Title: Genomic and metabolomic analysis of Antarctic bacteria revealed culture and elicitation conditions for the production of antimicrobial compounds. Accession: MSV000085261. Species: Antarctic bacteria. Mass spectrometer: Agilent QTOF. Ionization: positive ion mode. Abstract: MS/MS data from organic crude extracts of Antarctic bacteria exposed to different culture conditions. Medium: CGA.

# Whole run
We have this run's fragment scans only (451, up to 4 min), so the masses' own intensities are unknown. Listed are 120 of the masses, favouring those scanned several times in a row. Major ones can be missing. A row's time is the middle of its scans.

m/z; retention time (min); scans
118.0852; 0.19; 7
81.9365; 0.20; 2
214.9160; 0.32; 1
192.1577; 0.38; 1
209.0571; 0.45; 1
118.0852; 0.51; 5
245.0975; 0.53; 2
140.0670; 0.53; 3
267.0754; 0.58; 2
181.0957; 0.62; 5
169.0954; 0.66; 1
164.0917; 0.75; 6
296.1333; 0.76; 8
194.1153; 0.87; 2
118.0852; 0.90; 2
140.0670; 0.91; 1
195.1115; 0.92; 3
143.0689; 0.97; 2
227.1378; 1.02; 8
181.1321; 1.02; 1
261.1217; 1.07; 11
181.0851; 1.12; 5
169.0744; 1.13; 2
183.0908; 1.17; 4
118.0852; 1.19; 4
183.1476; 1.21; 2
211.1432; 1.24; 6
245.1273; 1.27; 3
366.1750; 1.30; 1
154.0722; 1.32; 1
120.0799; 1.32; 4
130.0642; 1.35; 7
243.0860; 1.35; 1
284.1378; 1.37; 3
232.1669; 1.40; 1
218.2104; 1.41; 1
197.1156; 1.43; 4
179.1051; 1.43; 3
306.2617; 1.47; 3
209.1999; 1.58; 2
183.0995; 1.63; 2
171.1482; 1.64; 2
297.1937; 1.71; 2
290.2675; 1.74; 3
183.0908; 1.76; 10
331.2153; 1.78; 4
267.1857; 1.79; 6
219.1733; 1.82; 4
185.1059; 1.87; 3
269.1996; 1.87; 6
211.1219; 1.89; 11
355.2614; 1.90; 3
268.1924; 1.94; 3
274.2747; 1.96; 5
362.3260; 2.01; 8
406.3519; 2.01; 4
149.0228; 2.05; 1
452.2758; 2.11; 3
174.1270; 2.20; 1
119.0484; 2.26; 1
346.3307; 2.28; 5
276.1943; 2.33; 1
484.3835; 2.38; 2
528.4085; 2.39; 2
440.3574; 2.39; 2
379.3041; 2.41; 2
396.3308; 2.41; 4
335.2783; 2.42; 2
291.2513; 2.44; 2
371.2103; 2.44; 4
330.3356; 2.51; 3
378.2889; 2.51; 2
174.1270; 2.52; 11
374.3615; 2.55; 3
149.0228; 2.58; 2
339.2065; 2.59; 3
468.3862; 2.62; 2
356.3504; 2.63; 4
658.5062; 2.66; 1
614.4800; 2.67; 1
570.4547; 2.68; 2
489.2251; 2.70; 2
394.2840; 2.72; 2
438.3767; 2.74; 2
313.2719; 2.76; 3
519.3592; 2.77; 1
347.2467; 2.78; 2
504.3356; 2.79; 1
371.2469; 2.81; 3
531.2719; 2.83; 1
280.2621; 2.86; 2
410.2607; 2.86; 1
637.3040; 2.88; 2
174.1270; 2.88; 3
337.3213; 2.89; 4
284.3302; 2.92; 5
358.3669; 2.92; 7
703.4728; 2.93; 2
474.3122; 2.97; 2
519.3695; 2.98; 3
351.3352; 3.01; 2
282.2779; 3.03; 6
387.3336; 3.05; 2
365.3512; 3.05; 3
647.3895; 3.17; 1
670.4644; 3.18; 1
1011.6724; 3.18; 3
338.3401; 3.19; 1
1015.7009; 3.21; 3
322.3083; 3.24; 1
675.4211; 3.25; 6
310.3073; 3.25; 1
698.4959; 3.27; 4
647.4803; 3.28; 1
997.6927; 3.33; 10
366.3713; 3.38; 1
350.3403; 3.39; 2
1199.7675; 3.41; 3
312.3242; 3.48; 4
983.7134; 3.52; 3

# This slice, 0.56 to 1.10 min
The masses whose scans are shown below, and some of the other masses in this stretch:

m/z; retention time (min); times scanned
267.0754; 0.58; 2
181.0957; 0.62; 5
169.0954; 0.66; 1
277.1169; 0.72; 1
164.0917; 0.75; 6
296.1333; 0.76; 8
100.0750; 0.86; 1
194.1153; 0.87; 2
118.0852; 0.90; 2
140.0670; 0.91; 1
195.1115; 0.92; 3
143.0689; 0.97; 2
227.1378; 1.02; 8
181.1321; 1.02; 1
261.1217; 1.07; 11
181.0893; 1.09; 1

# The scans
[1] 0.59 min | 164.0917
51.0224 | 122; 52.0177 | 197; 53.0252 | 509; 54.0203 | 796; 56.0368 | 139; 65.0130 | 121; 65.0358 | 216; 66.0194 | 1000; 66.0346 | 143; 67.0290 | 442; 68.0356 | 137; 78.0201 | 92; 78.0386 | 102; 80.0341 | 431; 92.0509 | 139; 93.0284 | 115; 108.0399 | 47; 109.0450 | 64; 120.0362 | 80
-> Tentatively 6-dimethylaminopurine, CN(C)c1ncnc2nc[nH]c12 (C7H9N5, [M+H]+).
Ranked candidates for C7H9N5 [M+H]+:
  6-dimethylaminopurine, CN(C)c1ncnc2nc[nH]c12: 68%
  N,N-dimethylpurin-4-amine, CN(C)C12N=CN=CC1=NC=N2: 4%
  not listed: 28%
Fragment ions:
  51.0224 C4H3+
  52.0177 C3H2N+
  65.0130 C3HN2+
  66.0346 C4H4N+
  67.0290 C3H3N2+

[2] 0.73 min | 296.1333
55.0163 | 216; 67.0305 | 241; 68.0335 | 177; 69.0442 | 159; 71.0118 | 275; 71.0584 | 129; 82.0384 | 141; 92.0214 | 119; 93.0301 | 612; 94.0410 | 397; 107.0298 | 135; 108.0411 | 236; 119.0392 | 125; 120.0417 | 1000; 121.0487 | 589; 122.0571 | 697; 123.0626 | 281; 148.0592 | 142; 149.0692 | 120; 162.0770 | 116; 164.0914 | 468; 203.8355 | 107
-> [M+H]+ of C12H17N5O4, probably N6,N6-Dimethyladenosine, CN(C)c1ncnc2c1ncn2C1OC(CO)C(O)C1O.
Ranked candidates for C12H17N5O4 [M+H]+:
  N6,N6-Dimethyladenosine, CN(C)c1ncnc2c1ncn2C1OC(CO)C(O)C1O: 75%
  not listed: 25%
Fragment ions:
  69.0442 C3H5N2+
  71.0118 C3H3O2+
  82.0384 C3H4N3+
  121.0487 C4H9O4+
  148.0592 C5H10NO4+

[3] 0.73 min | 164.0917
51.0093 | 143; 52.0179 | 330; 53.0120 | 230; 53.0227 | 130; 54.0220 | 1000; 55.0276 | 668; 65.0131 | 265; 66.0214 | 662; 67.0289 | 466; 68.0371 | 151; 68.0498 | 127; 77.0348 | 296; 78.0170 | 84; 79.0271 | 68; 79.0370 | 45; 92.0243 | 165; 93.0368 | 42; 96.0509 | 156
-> [M+H]+ of C7H9N5, probably 6-dimethylaminopurine, CN(C)c1ncnc2nc[nH]c12.
Ranked candidates for C7H9N5 [M+H]+:
  6-dimethylaminopurine, CN(C)c1ncnc2nc[nH]c12: 82%
  not listed: 18%
Fragment ions:
  52.0179 C3H2N+
  53.0120 C2HN2+
  55.0276 C2H3N2+
  65.0131 C3HN2+
  67.0289 C3H3N2+
  68.0498 C4H6N+
  92.0243 C4H2N3+

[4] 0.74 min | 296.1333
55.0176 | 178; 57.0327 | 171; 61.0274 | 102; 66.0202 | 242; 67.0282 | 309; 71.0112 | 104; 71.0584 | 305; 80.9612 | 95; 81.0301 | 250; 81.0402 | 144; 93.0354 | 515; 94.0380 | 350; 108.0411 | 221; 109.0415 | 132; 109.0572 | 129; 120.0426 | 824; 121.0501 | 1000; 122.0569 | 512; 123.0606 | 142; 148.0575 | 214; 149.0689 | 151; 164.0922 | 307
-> [M+H]+ of C12H17N5O4, probably N6,N6-Dimethyladenosine, CN(C)c1ncnc2c1ncn2C1OC(CO)C(O)C1O.
Ranked candidates for C12H17N5O4 [M+H]+:
  N6,N6-Dimethyladenosine, CN(C)c1ncnc2c1ncn2C1OC(CO)C(O)C1O: 76%
  not listed: 24%
Fragment ions:
  55.0176 C3H3O+
  57.0327 C3H5O+
  61.0274 C2H5O2+
  67.0282 C3H3N2+
  164.0922 C7H10N5+

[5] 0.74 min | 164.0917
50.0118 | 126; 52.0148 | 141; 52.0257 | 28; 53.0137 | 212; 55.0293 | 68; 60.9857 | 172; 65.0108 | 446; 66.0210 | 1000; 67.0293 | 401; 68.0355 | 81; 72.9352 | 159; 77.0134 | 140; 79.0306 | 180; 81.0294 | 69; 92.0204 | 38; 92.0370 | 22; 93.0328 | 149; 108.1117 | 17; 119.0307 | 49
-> Tentatively 6-dimethylaminopurine, CN(C)c1ncnc2nc[nH]c12 (C7H9N5, [M+H]+). A better scan would help confirm this.
Ranked candidates for C7H9N5 [M+H]+:
  6-dimethylaminopurine, CN(C)c1ncnc2nc[nH]c12: 53%
  not listed: 47%
Fragment ions:
  53.0137 C2HN2+
  55.0293 C2H3N2+
  67.0293 C3H3N2+
  77.0134 C4HN2+

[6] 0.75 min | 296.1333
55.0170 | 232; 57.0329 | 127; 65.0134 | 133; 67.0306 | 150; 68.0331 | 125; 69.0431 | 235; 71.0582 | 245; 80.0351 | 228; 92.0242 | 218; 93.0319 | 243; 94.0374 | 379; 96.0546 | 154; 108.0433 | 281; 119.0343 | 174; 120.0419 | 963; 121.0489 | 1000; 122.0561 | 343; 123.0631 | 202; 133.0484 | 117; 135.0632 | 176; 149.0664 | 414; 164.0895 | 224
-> [M+H]+ of C12H17N5O4, probably N6,N6-Dimethyladenosine, CN(C)c1ncnc2c1ncn2C1OC(CO)C(O)C1O.
Ranked candidates for C12H17N5O4 [M+H]+:
  N6,N6-Dimethyladenosine, CN(C)c1ncnc2c1ncn2C1OC(CO)C(O)C1O: 76%
  not listed: 24%
Fragment ions:
  55.0170 C3H3O+
  57.0329 C3H5O+
  65.0134 C3HN2+
  69.0431 C3H5N2+
  80.0351 CH6NO3+
  92.0242 C4H2N3+
  96.0546 C4H6N3+
  108.0433 C6H6NO+
  133.0484 C5H9O4+

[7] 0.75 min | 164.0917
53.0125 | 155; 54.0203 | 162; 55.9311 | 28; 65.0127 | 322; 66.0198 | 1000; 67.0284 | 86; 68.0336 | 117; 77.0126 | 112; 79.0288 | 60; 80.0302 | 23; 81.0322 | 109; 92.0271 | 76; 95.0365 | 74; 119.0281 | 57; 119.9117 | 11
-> Tentatively 6-dimethylaminopurine, CN(C)c1ncnc2nc[nH]c12 (C7H9N5, [M+H]+).
Ranked candidates for C7H9N5 [M+H]+:
  6-dimethylaminopurine, CN(C)c1ncnc2nc[nH]c12: 54%
  not listed: 46%
Fragment ions:
  53.0125 C2HN2+
  65.0127 C3HN2+
  67.0284 C3H3N2+
  77.0126 C4HN2+
  79.0288 C4H3N2+

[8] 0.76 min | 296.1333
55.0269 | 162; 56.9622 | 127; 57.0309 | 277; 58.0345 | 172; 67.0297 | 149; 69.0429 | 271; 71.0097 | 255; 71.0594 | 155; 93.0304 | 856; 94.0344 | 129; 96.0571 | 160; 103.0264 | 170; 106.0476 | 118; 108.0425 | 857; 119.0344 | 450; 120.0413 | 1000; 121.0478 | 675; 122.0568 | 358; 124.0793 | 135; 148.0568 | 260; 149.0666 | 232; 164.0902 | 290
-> Tentatively N6,N6-Dimethyladenosine, CN(C)c1ncnc2c1ncn2C1OC(CO)C(O)C1O (C12H17N5O4, [M+H]+). Class: Purine nucleosides.
Ranked candidates for C12H17N5O4 [M+H]+:
  N6,N6-Dimethyladenosine, CN(C)c1ncnc2c1ncn2C1OC(CO)C(O)C1O: 52%
  not listed: 48%
Fragment ions:
  67.0297 C3H3N2+
  69.0429 C3H5N2+
  71.0594 C3H7N2+
  164.0902 C6H14NO4+

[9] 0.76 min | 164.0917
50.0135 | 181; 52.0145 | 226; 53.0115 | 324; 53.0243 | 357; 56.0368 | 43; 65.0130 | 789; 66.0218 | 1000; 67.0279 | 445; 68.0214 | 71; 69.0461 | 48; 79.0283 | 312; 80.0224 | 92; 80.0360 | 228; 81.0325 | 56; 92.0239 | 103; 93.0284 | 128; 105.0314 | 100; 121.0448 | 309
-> [M+H]+ of C7H9N5, probably 6-dimethylaminopurine, CN(C)c1ncnc2nc[nH]c12.
Ranked candidates for C7H9N5 [M+H]+:
  6-dimethylaminopurine, CN(C)c1ncnc2nc[nH]c12: 85%
  not listed: 15%
Fragment ions:
  65.0130 C3HN2+
  69.0461 C3H5N2+
  79.0283 C4H3N2+
  92.0239 C4H2N3+

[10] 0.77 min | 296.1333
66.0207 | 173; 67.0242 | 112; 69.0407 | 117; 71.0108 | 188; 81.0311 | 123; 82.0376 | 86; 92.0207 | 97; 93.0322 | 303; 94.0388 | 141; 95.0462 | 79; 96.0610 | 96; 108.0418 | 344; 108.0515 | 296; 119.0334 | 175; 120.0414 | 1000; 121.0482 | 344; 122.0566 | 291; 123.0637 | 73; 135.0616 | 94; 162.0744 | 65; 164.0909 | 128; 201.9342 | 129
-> Tentatively N6,N6-Dimethyladenosine, CN(C)c1ncnc2c1ncn2C1OC(CO)C(O)C1O (C12H17N5O4, [M+H]+). Class: Purine nucleosides.
Ranked candidates for C12H17N5O4 [M+H]+:
  N6,N6-Dimethyladenosine, CN(C)c1ncnc2c1ncn2C1OC(CO)C(O)C1O: 51%
  not listed: 49%
Fragment ions:
  93.0322 C6H5O+
  94.0388 C4H4N3+
  121.0482 C4H9O4+

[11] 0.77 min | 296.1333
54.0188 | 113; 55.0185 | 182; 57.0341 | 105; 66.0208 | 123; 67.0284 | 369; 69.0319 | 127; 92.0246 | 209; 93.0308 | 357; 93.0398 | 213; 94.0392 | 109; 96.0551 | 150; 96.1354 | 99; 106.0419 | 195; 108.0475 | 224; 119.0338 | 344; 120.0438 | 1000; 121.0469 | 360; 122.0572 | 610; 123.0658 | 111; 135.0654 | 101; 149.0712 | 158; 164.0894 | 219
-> C12H18N5O4+; most likely C12H17N5O4 as [M+H]+. No structure assigned.
Ranked candidates for C12H17N5O4 [M+H]+:
  N6,N6-Dimethyladenosine, CN(C)c1ncnc2c1ncn2C1OC(CO)C(O)C1O: 31%
  not listed: 69%
Fragment ions:
  55.0185 C3H3O+
  57.0341 C3H5O+
  67.0284 C3H3N2+
  92.0246 C4H2N3+
  94.0392 C4H4N3+
  96.0551 C4H6N3+
  120.0438 C7H6NO+
  149.0712 C8H9N2O+

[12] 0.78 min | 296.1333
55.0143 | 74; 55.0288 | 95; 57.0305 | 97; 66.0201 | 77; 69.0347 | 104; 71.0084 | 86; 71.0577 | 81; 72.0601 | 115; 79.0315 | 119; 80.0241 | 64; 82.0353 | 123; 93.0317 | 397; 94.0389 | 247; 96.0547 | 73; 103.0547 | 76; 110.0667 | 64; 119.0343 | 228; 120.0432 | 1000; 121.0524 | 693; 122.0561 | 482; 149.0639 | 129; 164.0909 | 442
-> [M+H]+ of C12H17N5O4, probably N6,N6-Dimethyladenosine, CN(C)c1ncnc2c1ncn2C1OC(CO)C(O)C1O.
Ranked candidates for C12H17N5O4 [M+H]+:
  N6,N6-Dimethyladenosine, CN(C)c1ncnc2c1ncn2C1OC(CO)C(O)C1O: 75%
  not listed: 25%
Fragment ions:
  55.0288 C2H3N2+
  69.0347 C4H5O+
  80.0241 C3H2N3+
  94.0389 C4H4N3+
  96.0547 C4H6N3+
  103.0547 C8H7+
  120.0432 C7H6NO+

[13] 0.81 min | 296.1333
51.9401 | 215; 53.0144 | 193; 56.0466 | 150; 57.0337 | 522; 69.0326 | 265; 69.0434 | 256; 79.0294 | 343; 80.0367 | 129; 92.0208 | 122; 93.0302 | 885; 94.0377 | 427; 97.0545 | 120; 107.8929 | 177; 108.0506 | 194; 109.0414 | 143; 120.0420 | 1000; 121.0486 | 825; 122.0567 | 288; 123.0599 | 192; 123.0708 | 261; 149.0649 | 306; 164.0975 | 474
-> Tentatively N6,N6-Dimethyladenosine, CN(C)c1ncnc2c1ncn2C1OC(CO)C(O)C1O (C12H17N5O4, [M+H]+). Class: Purine nucleosides.
Ranked candidates for C12H17N5O4 [M+H]+:
  N6,N6-Dimethyladenosine, CN(C)c1ncnc2c1ncn2C1OC(CO)C(O)C1O: 58%
  CN(C)c1ncnc2c1cnn2C1OC(CO)C(O)C1O: 3%
  CN(C)c1ncnc2ncn(C3OC(CO)C(O)C3O)c12: 3%
  not listed: 36%
Fragment ions:
  53.0144 C2HN2+
  57.0337 C3H5O+
  69.0326 C4H5O+
  69.0434 C3H5N2+
  79.0294 C4H3N2+
  121.0486 C4H9O4+

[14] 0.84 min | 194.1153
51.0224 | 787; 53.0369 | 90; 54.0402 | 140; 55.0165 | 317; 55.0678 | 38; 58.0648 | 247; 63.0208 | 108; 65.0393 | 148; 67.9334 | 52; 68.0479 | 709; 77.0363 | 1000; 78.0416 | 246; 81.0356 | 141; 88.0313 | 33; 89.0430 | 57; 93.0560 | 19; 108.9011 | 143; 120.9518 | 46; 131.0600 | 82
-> C11H16NO2+; most likely C11H15NO2 as [M+H]+. No structure assigned.
Fragment ions:
  51.0224 C4H3+
  53.0369 C4H5+
  55.0165 C3H3O+
  58.0648 C3H8N+
  65.0393 C5H5+
  68.0479 C4H6N+

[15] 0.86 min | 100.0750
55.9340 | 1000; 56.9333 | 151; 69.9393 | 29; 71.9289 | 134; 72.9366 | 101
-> Best ion formula, uncertain: C5H10NO+. Much of the strong signal is not assigned to this ion.

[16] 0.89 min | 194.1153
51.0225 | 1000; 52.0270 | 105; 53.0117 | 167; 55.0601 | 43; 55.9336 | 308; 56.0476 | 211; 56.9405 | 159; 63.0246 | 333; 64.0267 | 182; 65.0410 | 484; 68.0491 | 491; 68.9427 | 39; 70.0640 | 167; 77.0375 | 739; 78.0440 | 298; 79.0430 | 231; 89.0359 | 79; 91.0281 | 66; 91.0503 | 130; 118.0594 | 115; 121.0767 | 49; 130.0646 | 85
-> C11H16NO2+; most likely C11H15NO2 as [M+H]+. No structure assigned.

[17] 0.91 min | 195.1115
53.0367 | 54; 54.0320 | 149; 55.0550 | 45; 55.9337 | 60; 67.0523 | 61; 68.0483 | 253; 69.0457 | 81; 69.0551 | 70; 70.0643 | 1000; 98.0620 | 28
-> Likely O=C1C2CCCN2C(=O)C2CCCN12 or a close isomer (C10H14N2O2, [M+H]+).
Fragment ions:
  54.0320 C3H4N+
  55.0550 C4H7+
  68.0483 C4H6N+
  69.0457 C3H5N2+
  70.0643 C4H8N+

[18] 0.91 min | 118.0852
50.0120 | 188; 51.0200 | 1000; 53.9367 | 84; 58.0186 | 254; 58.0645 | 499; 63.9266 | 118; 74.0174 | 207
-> Best ion formula, uncertain: C5H12NO2+. A better scan would help confirm this. Much of the strong signal is not assigned to this ion.

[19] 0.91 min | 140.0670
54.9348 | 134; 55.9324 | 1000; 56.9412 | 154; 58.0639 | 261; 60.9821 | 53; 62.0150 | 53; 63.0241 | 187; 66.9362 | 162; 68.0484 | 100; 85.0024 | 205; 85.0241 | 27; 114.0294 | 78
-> The ion is C5H11NNaO2+. Another ion of the same compound would help confirm this. Much of the strong signal is not assigned to this ion.

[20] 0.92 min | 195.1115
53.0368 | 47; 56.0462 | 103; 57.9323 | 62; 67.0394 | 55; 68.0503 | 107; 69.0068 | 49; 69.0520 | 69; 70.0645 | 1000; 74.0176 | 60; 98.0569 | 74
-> Likely O=C1C2CCCN2C(=O)C2CCCN12 or a close isomer (C10H14N2O2, [M+H]+).
Fragment ions:
  53.0368 C4H5+
  68.0503 C4H6N+
  69.0068 C2HN2O+
  70.0645 C4H8N+

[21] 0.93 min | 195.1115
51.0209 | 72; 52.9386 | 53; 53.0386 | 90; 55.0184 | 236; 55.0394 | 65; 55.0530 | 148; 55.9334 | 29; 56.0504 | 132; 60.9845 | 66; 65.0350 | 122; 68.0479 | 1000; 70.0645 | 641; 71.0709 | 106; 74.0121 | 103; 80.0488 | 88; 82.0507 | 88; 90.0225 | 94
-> Tentatively O=C1C2CCCN2C(=O)C2CCCN12 or a related isomer (C10H14N2O2, [M+H]+).
Fragment ions:
  53.0386 C4H5+
  55.0184 C3H3O+
  55.0530 C4H7+
  56.0504 C3H6N+
  68.0479 C4H6N+
  70.0645 C4H8N+
  80.0488 C5H6N+

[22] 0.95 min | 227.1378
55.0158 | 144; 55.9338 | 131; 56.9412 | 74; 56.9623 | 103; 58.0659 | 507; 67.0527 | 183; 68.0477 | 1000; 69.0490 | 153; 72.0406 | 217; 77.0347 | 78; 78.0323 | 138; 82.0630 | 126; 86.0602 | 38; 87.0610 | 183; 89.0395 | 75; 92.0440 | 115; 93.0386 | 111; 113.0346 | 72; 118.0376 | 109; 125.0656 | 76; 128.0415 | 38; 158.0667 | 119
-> Best ion formula, uncertain: C11H19N2O3+.
Fragment ions:
  58.0659 C3H8N+
  67.0527 C5H7+
  68.0477 C4H6N+
  78.0323 C5H4N+
  89.0395 C7H5+
  113.0346 C4H5N2O2+

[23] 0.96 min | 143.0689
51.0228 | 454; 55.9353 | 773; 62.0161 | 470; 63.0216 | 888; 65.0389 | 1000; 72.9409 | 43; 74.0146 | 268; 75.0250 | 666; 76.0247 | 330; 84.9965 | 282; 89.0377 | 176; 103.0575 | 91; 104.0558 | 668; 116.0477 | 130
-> Best ion formula, uncertain: C7H11O3+. A better scan would help confirm this.
Fragment ions:
  51.0228 C4H3+
  63.0216 C5H3+
  65.0389 C5H5+
  89.0377 C7H5+

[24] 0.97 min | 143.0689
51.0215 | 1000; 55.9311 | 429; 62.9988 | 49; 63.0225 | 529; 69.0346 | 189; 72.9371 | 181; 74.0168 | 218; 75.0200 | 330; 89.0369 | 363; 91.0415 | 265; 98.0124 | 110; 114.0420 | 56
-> Best ion formula, uncertain: C7H11O3+. A better scan would help confirm this.
Fragment ions:
  51.0215 C4H3+
  63.0225 C5H3+
  69.0346 C4H5O+
  89.0369 C7H5+

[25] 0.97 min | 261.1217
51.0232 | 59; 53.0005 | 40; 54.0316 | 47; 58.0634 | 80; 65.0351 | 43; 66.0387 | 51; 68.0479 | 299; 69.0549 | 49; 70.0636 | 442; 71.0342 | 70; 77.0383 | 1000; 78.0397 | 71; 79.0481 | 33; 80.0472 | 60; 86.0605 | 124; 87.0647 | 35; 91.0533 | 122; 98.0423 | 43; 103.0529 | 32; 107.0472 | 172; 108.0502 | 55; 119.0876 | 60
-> Tentatively cyclo(tyrosyl-prolyl), O=C1NC(Cc2ccc(O)cc2)C(=O)N2CCCC12 or a related isomer (C14H16N2O3, [M+H]+). Class: Carboxylic acids and derivatives.
Fragment ions:
  51.0232 C4H3+
  53.0005 C3HO+
  58.0634 C3H8N+
  68.0479 C4H6N+
  70.0636 C4H8N+
  77.0383 C6H5+
  86.0605 C4H8NO+
  91.0533 C7H7+
  107.0472 C7H7O+

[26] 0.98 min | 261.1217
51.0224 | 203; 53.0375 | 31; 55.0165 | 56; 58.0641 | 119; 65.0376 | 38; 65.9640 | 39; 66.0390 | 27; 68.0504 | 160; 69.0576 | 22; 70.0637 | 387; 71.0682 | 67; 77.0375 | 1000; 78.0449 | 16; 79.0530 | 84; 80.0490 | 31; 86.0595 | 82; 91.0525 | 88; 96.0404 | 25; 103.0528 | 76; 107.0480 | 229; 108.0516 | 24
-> Tentatively cyclo(tyrosyl-prolyl), O=C1NC(Cc2ccc(O)cc2)C(=O)N2CCCC12 or a related isomer (C14H16N2O3, [M+H]+).
Fragment ions:
  51.0224 C4H3+
  55.0165 C3H3O+
  58.0641 C3H8N+
  68.0504 C4H6N+
  70.0637 C4H8N+
  77.0375 C6H5+
  79.0530 C6H7+
  86.0595 C4H8NO+
  91.0525 C7H7+
  103.0528 C8H7+
  107.0480 C7H7O+

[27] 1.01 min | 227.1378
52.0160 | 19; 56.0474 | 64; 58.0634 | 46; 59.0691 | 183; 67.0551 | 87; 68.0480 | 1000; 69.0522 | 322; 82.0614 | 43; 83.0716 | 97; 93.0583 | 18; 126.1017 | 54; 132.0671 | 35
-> C11H19N2O3+; most likely C11H18N2O3 as [M+H]+. No structure assigned. Class: Carboxylic acids and derivatives.
Ranked candidates for C11H18N2O3 [M+H]+:
  CC(C)CC1NC(=O)C2C(O)CCN2C1=O: 13%
  CCC(C)C1NC(=O)C2C(O)CCN2C1=O: 8%
  cyclo(L-Leu-L-4-Hyp), CC(C)CC1NC(=O)C2CC(O)CN2C1=O: 4%
  not listed: 75%
Fragment ions:
  58.0634 C3H8N+
  67.0551 C5H7+
  68.0480 C4H6N+

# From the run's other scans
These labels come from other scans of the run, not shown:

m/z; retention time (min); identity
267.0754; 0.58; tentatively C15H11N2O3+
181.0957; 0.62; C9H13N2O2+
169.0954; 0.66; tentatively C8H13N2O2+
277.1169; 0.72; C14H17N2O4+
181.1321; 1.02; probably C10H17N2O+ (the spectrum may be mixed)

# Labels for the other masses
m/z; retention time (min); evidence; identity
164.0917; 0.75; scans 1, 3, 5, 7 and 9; likely 6-dimethylaminopurine, C7H9N5 [M+H]+
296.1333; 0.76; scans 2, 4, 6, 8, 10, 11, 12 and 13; likely N6,N6-Dimethyladenosine, C12H17N5O4 [M+H]+
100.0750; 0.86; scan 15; tentatively C5H10NO+ (the spectrum may be mixed)
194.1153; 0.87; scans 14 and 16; probably C11H15NO2 [M+H]+
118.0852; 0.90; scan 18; tentatively C5H12NO2+ (the spectrum may be mixed)
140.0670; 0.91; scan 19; probably C5H11NNaO2+ (the spectrum may be mixed)
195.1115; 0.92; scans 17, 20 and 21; likely O=C1C2CCCN2C(=O)C2CCCN12 or an isomer, C10H14N2O2 [M+H]+
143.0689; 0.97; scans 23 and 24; tentatively C7H11O3+
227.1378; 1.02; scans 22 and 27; probably C11H18N2O3 [M+H]+
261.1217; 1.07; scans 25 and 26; tentatively cyclo(tyrosyl-prolyl) or an isomer, C14H16N2O3 [M+H]+
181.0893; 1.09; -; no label